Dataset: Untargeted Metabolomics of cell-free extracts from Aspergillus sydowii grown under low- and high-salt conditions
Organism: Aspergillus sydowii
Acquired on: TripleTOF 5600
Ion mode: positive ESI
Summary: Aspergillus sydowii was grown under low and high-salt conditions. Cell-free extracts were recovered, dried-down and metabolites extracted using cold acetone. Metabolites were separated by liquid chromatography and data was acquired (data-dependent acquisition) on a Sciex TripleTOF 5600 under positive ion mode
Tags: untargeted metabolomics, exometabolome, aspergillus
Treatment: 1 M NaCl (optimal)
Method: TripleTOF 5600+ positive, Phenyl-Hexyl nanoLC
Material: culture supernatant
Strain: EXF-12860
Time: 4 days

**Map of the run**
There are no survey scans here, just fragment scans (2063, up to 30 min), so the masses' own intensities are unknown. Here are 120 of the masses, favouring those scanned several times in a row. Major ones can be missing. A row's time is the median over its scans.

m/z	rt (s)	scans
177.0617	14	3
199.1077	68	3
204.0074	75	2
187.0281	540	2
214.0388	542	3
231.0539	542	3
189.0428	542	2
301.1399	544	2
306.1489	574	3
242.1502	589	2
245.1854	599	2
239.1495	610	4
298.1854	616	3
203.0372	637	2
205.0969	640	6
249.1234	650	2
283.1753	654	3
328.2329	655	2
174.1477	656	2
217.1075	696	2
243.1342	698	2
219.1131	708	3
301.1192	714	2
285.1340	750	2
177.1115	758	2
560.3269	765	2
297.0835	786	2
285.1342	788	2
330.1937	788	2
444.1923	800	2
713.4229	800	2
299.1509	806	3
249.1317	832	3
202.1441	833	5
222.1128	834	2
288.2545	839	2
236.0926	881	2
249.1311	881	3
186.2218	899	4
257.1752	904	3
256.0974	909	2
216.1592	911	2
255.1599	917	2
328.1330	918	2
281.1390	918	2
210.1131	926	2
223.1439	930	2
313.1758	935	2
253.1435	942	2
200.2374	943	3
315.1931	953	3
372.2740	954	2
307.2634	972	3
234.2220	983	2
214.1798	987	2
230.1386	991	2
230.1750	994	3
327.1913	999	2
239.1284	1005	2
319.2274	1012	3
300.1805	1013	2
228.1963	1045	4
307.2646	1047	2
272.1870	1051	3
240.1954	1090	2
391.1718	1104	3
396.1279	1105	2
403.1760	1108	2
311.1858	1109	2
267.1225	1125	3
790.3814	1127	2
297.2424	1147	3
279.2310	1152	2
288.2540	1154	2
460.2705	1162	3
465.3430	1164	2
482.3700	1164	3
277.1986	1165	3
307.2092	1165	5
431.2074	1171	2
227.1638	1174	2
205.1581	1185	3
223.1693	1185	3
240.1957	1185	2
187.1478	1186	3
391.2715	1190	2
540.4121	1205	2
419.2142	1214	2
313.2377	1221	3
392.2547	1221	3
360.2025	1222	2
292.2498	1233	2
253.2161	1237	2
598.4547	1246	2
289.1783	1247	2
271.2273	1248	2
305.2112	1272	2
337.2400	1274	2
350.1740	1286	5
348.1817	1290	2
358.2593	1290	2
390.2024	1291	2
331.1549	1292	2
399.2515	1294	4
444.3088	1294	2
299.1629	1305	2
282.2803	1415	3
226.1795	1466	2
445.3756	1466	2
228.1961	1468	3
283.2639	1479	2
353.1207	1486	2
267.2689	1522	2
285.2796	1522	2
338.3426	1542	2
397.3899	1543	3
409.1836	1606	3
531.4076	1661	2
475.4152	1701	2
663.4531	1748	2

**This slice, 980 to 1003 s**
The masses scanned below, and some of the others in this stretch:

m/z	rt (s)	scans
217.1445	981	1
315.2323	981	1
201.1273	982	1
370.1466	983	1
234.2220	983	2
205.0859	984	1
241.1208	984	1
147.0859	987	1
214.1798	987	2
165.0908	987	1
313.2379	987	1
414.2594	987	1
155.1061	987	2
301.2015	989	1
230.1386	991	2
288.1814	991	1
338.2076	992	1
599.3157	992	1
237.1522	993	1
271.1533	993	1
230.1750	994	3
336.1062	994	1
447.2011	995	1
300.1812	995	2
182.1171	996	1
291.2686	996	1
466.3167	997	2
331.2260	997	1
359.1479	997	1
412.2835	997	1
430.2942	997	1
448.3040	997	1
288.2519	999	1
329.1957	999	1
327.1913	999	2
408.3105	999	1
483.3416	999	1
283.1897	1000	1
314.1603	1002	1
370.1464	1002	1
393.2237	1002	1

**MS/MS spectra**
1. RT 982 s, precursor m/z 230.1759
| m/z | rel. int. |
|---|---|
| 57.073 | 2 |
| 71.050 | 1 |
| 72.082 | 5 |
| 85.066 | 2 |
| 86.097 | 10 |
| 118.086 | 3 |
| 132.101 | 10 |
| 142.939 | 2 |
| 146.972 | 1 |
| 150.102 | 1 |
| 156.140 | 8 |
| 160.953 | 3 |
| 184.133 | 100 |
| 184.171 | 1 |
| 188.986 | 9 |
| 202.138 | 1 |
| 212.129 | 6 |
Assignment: Assigned ions: 184.133 C10H18NO2+, 156.140 C9H18NO+, 132.101 C6H14NO2+, 86.097 C5H12N+, 72.082 C4H10N+. C12H24NO3+; most likely C12H23NO3 as [M+H]+. No structure assigned. Class: Carboxylic acids and derivatives.

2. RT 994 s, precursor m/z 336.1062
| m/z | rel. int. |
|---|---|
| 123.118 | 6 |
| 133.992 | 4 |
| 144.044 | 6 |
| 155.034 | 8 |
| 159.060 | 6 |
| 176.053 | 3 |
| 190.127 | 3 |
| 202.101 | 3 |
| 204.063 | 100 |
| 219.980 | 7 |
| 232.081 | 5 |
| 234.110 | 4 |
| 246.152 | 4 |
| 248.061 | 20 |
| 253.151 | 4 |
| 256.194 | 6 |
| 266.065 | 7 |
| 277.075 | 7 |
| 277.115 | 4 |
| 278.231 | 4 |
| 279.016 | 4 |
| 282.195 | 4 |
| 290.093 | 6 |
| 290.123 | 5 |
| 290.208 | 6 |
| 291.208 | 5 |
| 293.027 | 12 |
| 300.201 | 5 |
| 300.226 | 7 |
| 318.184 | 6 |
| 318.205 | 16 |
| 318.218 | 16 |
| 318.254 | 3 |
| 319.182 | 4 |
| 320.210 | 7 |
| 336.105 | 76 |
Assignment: Mass differences fit C5H8O4 to 204.063. Low-mass fragments fit 123.118 C9H15+. No formula scored well. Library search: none.

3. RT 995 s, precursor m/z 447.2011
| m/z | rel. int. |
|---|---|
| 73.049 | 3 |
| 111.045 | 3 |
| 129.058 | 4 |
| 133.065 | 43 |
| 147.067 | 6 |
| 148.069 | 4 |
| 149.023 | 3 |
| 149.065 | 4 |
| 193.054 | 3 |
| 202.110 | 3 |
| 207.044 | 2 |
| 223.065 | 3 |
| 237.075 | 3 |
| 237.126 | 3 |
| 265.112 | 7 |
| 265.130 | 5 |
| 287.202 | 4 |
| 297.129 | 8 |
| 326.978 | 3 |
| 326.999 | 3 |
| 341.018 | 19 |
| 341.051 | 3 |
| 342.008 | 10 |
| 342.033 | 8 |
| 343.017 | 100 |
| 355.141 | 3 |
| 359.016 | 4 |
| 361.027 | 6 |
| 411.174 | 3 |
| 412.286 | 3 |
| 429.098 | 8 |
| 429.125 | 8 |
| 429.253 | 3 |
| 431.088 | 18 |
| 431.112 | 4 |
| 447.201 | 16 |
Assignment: Tentative composition C24H31O8+. This scan alone may not settle the call. Much of the strong signal is not assigned to this ion.

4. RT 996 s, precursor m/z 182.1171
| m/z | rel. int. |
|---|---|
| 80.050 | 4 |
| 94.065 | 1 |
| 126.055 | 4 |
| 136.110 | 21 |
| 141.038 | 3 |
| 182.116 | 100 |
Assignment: Mass differences fit C4H8 to 126.055. Ion formula C10H16NO2+; adduct and structure open. This scan alone may not settle the call.

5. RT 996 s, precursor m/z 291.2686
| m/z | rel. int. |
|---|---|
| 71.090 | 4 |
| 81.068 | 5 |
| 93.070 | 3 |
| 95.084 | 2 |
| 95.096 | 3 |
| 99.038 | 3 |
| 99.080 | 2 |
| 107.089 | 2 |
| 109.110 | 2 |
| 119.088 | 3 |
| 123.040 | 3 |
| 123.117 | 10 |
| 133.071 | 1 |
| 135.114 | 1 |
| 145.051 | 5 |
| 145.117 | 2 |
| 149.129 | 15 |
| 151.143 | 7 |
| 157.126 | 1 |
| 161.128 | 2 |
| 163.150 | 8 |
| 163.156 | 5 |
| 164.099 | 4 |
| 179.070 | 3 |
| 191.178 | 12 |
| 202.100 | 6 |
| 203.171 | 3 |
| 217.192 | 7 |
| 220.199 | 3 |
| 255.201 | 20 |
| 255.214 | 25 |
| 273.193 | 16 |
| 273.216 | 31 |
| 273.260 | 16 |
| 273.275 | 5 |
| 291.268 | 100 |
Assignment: Peaks explained: 273.260 C20H33+, 123.117 C9H15+, 99.080 C6H11O+, 93.070 C7H9+. Tentative composition C20H35O+.

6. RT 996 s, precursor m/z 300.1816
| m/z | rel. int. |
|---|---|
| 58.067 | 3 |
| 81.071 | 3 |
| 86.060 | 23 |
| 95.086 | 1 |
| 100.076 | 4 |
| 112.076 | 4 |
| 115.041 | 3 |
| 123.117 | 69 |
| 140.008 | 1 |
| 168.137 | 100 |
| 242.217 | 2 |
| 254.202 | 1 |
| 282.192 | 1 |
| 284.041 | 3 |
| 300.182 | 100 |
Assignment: Tentative composition C15H26NO5+. This spectrum alone may not be enough to confirm it.

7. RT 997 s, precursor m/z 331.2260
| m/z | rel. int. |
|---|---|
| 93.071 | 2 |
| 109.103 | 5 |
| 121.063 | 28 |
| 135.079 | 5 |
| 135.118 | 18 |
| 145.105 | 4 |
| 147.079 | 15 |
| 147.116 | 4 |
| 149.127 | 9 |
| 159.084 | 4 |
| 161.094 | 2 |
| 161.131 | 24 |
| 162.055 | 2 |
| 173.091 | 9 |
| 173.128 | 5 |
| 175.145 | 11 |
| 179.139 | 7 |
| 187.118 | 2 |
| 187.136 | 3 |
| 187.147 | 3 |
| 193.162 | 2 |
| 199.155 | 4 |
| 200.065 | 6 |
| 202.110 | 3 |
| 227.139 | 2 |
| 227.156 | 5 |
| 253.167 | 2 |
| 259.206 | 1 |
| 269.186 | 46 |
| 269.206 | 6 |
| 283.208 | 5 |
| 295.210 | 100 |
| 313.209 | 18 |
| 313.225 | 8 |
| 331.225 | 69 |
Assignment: Tentative composition C21H31O3+. This scan alone may not settle the call. Much of the strong signal is not assigned to this ion.

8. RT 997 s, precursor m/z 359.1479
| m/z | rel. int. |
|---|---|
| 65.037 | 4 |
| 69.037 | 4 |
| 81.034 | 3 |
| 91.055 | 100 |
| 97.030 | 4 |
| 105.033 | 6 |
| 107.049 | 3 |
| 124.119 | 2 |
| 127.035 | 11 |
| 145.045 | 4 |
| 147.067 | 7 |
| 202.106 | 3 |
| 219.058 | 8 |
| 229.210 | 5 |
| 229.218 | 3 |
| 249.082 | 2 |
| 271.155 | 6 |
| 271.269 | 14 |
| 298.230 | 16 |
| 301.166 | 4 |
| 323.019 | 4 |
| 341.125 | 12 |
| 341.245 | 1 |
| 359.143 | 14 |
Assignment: C20H23O6+; most likely C20H22O6 as [M+H]+. No structure assigned. This scan alone may not settle the call.
Structure candidates for C20H22O6 [M+H]+, most likely first:
OCC(O)C1OC(c2ccccc2)OC2COC(c3ccccc3)OC21 0.24
OCC1OC(c2ccccc2)OC2C(CO)OC(c3ccccc3)OC12 0.09
OC1C(OCc2ccccc2)OC2COC(c3ccccc3)OC2C1O 0.08
OC1OC2COC(c3ccccc3)OC2C(OCc2ccccc2)C1O 0.04
OCC1OC(c2ccccc2)OC2C(O)COC(c3ccccc3)OC12 0.04
other 0.51

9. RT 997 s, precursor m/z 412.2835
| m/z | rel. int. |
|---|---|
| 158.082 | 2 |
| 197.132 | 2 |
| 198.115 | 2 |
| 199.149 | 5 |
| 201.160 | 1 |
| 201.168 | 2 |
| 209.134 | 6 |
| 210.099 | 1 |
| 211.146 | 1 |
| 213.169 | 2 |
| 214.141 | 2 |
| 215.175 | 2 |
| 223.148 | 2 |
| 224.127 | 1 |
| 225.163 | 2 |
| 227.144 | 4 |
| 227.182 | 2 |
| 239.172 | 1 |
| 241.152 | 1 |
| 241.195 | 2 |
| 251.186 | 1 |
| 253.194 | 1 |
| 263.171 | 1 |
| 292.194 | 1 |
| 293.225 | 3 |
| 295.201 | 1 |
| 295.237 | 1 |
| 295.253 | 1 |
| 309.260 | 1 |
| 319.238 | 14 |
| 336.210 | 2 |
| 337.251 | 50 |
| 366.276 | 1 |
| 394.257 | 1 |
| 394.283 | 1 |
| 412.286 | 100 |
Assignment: Ion formula C26H38NO3+; adduct and structure open. May be an in-source fragment.

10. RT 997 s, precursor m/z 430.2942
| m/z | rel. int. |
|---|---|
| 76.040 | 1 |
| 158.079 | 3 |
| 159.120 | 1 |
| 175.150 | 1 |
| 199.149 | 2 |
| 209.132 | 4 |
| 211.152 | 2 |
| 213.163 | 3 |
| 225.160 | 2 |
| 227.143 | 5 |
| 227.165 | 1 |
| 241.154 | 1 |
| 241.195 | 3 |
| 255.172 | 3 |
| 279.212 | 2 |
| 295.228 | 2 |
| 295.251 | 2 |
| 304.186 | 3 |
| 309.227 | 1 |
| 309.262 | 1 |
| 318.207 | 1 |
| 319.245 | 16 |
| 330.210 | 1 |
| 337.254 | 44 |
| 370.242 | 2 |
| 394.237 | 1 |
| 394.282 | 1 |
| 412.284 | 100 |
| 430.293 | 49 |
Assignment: Fragment formulas: 412.284 C26H38NO3+, 337.254 C24H33O+. Ion formula C26H40NO4+; adduct and structure open. Class: Steroids and steroid derivatives.

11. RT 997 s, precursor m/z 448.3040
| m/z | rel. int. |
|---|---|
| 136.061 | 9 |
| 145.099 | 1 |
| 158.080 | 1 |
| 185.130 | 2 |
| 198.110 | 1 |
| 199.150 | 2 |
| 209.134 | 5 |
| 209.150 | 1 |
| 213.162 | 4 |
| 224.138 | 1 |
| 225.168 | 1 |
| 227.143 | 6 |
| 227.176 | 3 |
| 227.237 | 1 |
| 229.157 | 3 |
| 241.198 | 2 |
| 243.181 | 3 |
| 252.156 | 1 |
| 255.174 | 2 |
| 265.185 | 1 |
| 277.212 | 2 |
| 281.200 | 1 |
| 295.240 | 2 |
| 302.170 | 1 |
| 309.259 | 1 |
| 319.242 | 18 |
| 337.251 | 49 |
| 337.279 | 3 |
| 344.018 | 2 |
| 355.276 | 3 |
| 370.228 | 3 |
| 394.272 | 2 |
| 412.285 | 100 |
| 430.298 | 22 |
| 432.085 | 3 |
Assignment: Ion formula C26H42NO5+; adduct and structure open.

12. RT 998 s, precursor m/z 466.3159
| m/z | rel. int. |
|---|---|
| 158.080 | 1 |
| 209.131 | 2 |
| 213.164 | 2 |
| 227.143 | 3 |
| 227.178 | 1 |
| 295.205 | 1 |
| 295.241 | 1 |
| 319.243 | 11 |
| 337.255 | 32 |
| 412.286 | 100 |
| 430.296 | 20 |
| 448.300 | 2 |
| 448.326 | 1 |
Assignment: Neutral formula C26H43NO6 ([M+H]+); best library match glycocholic acid, SMILES C(=O)(CCC(C)C1CCC2C3C(O)CC4CC(O)CCC4(C)C3CC(O)C12C)NCC(=O)O. (Lipids and lipid-like molecules > Steroids and steroid derivatives)

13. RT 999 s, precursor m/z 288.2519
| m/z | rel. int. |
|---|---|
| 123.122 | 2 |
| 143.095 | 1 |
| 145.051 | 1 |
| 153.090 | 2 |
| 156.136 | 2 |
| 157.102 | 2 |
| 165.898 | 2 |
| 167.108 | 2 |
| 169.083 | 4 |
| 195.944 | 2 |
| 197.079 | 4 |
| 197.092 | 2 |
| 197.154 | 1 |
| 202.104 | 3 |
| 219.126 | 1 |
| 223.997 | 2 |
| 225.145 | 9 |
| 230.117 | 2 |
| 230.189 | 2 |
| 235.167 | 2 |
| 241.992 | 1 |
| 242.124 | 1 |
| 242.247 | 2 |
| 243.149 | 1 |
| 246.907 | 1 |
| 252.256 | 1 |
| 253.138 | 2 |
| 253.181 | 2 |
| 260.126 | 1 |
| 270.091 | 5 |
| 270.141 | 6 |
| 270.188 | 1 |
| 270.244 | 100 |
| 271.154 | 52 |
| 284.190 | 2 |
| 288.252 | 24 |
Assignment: Tentative composition C16H34NO3+.

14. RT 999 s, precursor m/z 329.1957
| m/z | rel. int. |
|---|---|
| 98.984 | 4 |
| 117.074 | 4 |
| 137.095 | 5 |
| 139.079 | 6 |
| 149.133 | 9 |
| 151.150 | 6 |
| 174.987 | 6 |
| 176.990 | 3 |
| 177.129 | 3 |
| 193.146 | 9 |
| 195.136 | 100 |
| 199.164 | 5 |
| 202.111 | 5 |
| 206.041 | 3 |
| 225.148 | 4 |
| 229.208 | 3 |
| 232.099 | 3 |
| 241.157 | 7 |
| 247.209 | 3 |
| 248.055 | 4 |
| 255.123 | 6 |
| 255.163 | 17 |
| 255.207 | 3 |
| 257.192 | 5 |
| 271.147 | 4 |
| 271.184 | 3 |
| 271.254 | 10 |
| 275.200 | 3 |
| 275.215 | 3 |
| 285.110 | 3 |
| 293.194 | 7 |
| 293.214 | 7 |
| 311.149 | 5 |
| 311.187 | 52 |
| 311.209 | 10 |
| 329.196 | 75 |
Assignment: Mass differences fit H2O to 311.187. Low-mass fragments fit 149.133 C11H17+. Ranked ion formulas (unconfirmed): C18H25N4O2+ 0.09. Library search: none.

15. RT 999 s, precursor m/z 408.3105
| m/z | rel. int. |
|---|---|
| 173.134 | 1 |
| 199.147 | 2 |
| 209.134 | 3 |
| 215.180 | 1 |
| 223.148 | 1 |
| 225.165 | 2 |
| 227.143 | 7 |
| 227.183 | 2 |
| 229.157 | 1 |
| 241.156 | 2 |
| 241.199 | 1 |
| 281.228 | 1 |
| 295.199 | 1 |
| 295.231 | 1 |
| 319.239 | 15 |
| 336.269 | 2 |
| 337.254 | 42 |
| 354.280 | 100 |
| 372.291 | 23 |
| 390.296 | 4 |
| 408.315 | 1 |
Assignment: Mass differences fit 2 H2O to 372.291, 3 H2O to 354.280. [M+H]+ of C24H41NO4; best candidate, uncertain: CC(CCC(N)=O)C1CCC2C3C(O)CC4CC(O)CCC4(C)C3CC(O)C12C. Class: Steroids and steroid derivatives.
Structure candidates for C24H41NO4 [M+H]+, most likely first:
CC(CCC(N)=O)C1CCC2C3C(O)CC4CC(O)CCC4(C)C3CC(O)C12C 0.56
CC(CCC(=O)O)C1CCC2C3C(O)CC4CC(N)CCC4(C)C3CC(O)C12C 0.06
other 0.38

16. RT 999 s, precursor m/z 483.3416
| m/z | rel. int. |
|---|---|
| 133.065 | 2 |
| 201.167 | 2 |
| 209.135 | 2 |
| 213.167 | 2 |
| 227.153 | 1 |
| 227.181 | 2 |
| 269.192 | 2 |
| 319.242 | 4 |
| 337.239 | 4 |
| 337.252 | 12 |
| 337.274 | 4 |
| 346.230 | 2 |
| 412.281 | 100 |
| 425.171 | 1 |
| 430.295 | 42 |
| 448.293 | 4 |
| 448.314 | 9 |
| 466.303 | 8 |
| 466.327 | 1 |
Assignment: Appears at about the same time as scan 12, and together they fit one molecule, C26H43NO6, as [M+H]+ there and [M+NH4]+ here. [M+NH4]+ of C26H43NO6; best candidate, uncertain: glycocholic acid, CC(CCC(=O)NCC(=O)O)C1CCC2C3C(O)CC4CC(O)CCC4(C)C3CC(O)C12C. Class: Steroids and steroid derivatives.
Structure candidates for C26H43NO6 [M+NH4]+, most likely first:
glycocholic acid, CC(CCC(=O)NCC(=O)O)C1CCC2C3C(O)CC4CC(O)CCC4(C)C3CC(O)C12C 0.57
other 0.43

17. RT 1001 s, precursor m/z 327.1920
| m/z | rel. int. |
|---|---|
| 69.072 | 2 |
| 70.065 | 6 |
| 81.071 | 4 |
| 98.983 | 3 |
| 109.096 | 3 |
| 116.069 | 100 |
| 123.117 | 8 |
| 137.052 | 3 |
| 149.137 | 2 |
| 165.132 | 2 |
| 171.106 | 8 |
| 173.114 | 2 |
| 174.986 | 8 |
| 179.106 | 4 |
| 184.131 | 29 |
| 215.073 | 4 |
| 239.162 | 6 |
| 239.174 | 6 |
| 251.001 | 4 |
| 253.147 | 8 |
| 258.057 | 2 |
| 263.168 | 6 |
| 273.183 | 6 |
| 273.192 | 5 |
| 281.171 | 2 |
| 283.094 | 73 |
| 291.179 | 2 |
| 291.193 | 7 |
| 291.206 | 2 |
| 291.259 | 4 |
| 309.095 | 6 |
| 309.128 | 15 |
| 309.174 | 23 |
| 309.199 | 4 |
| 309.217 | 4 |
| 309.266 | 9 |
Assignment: Tentative composition C16H27N2O5+. This scan alone may not settle the call.

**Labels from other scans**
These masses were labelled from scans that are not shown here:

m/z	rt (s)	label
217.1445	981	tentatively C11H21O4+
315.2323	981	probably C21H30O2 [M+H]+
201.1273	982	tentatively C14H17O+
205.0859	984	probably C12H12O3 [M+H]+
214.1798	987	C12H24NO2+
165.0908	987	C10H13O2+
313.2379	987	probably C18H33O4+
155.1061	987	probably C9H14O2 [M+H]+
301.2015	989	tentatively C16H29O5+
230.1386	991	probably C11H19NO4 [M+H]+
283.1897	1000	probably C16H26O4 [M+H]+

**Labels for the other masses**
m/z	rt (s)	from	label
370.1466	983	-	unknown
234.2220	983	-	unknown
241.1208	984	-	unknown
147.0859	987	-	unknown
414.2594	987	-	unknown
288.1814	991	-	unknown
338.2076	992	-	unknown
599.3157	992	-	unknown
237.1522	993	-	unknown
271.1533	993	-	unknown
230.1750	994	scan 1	probably C12H23NO3 [M+H]+
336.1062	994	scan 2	unknown
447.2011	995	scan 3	tentatively C24H31O8+ (the spectrum may be mixed)
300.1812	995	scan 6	tentatively C15H26NO5+
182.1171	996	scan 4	probably C10H16NO2+
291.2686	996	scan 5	tentatively C20H35O+
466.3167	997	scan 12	putatively glycocholic acid, C26H43NO6 [M+H]+
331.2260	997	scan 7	tentatively C21H31O3+ (the spectrum may be mixed)
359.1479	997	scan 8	probably C20H22O6 [M+H]+
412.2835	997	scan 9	C26H38NO3+
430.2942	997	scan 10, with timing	probably [M+H-2H2O]+ of the molecule that gives 466.3167 (putatively glycocholic acid)
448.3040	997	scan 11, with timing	probably [M+H-H2O]+ of the molecule that gives 466.3167 (putatively glycocholic acid)
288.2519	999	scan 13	tentatively C16H34NO3+
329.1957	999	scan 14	unknown
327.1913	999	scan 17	tentatively C16H27N2O5+
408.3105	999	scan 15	tentatively CC(CCC(N)=O)C1CCC2C3C(O)CC4CC(O)CCC4(C)C3CC(O)C12C, C24H41NO4 [M+H]+
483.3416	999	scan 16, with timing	probably [M+NH4]+ of the molecule that gives 466.3167 (putatively glycocholic acid)
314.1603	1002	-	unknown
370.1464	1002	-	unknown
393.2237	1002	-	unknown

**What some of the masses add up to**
- At 997 s, 4 masses probably come from one molecule, putatively glycocholic acid (C26H43NO6): 466.3167 [M+H]+, 483.3416 [M+NH4]+, 448.3040 [M+H-H2O]+ and 430.2942 [M+H-2H2O]+.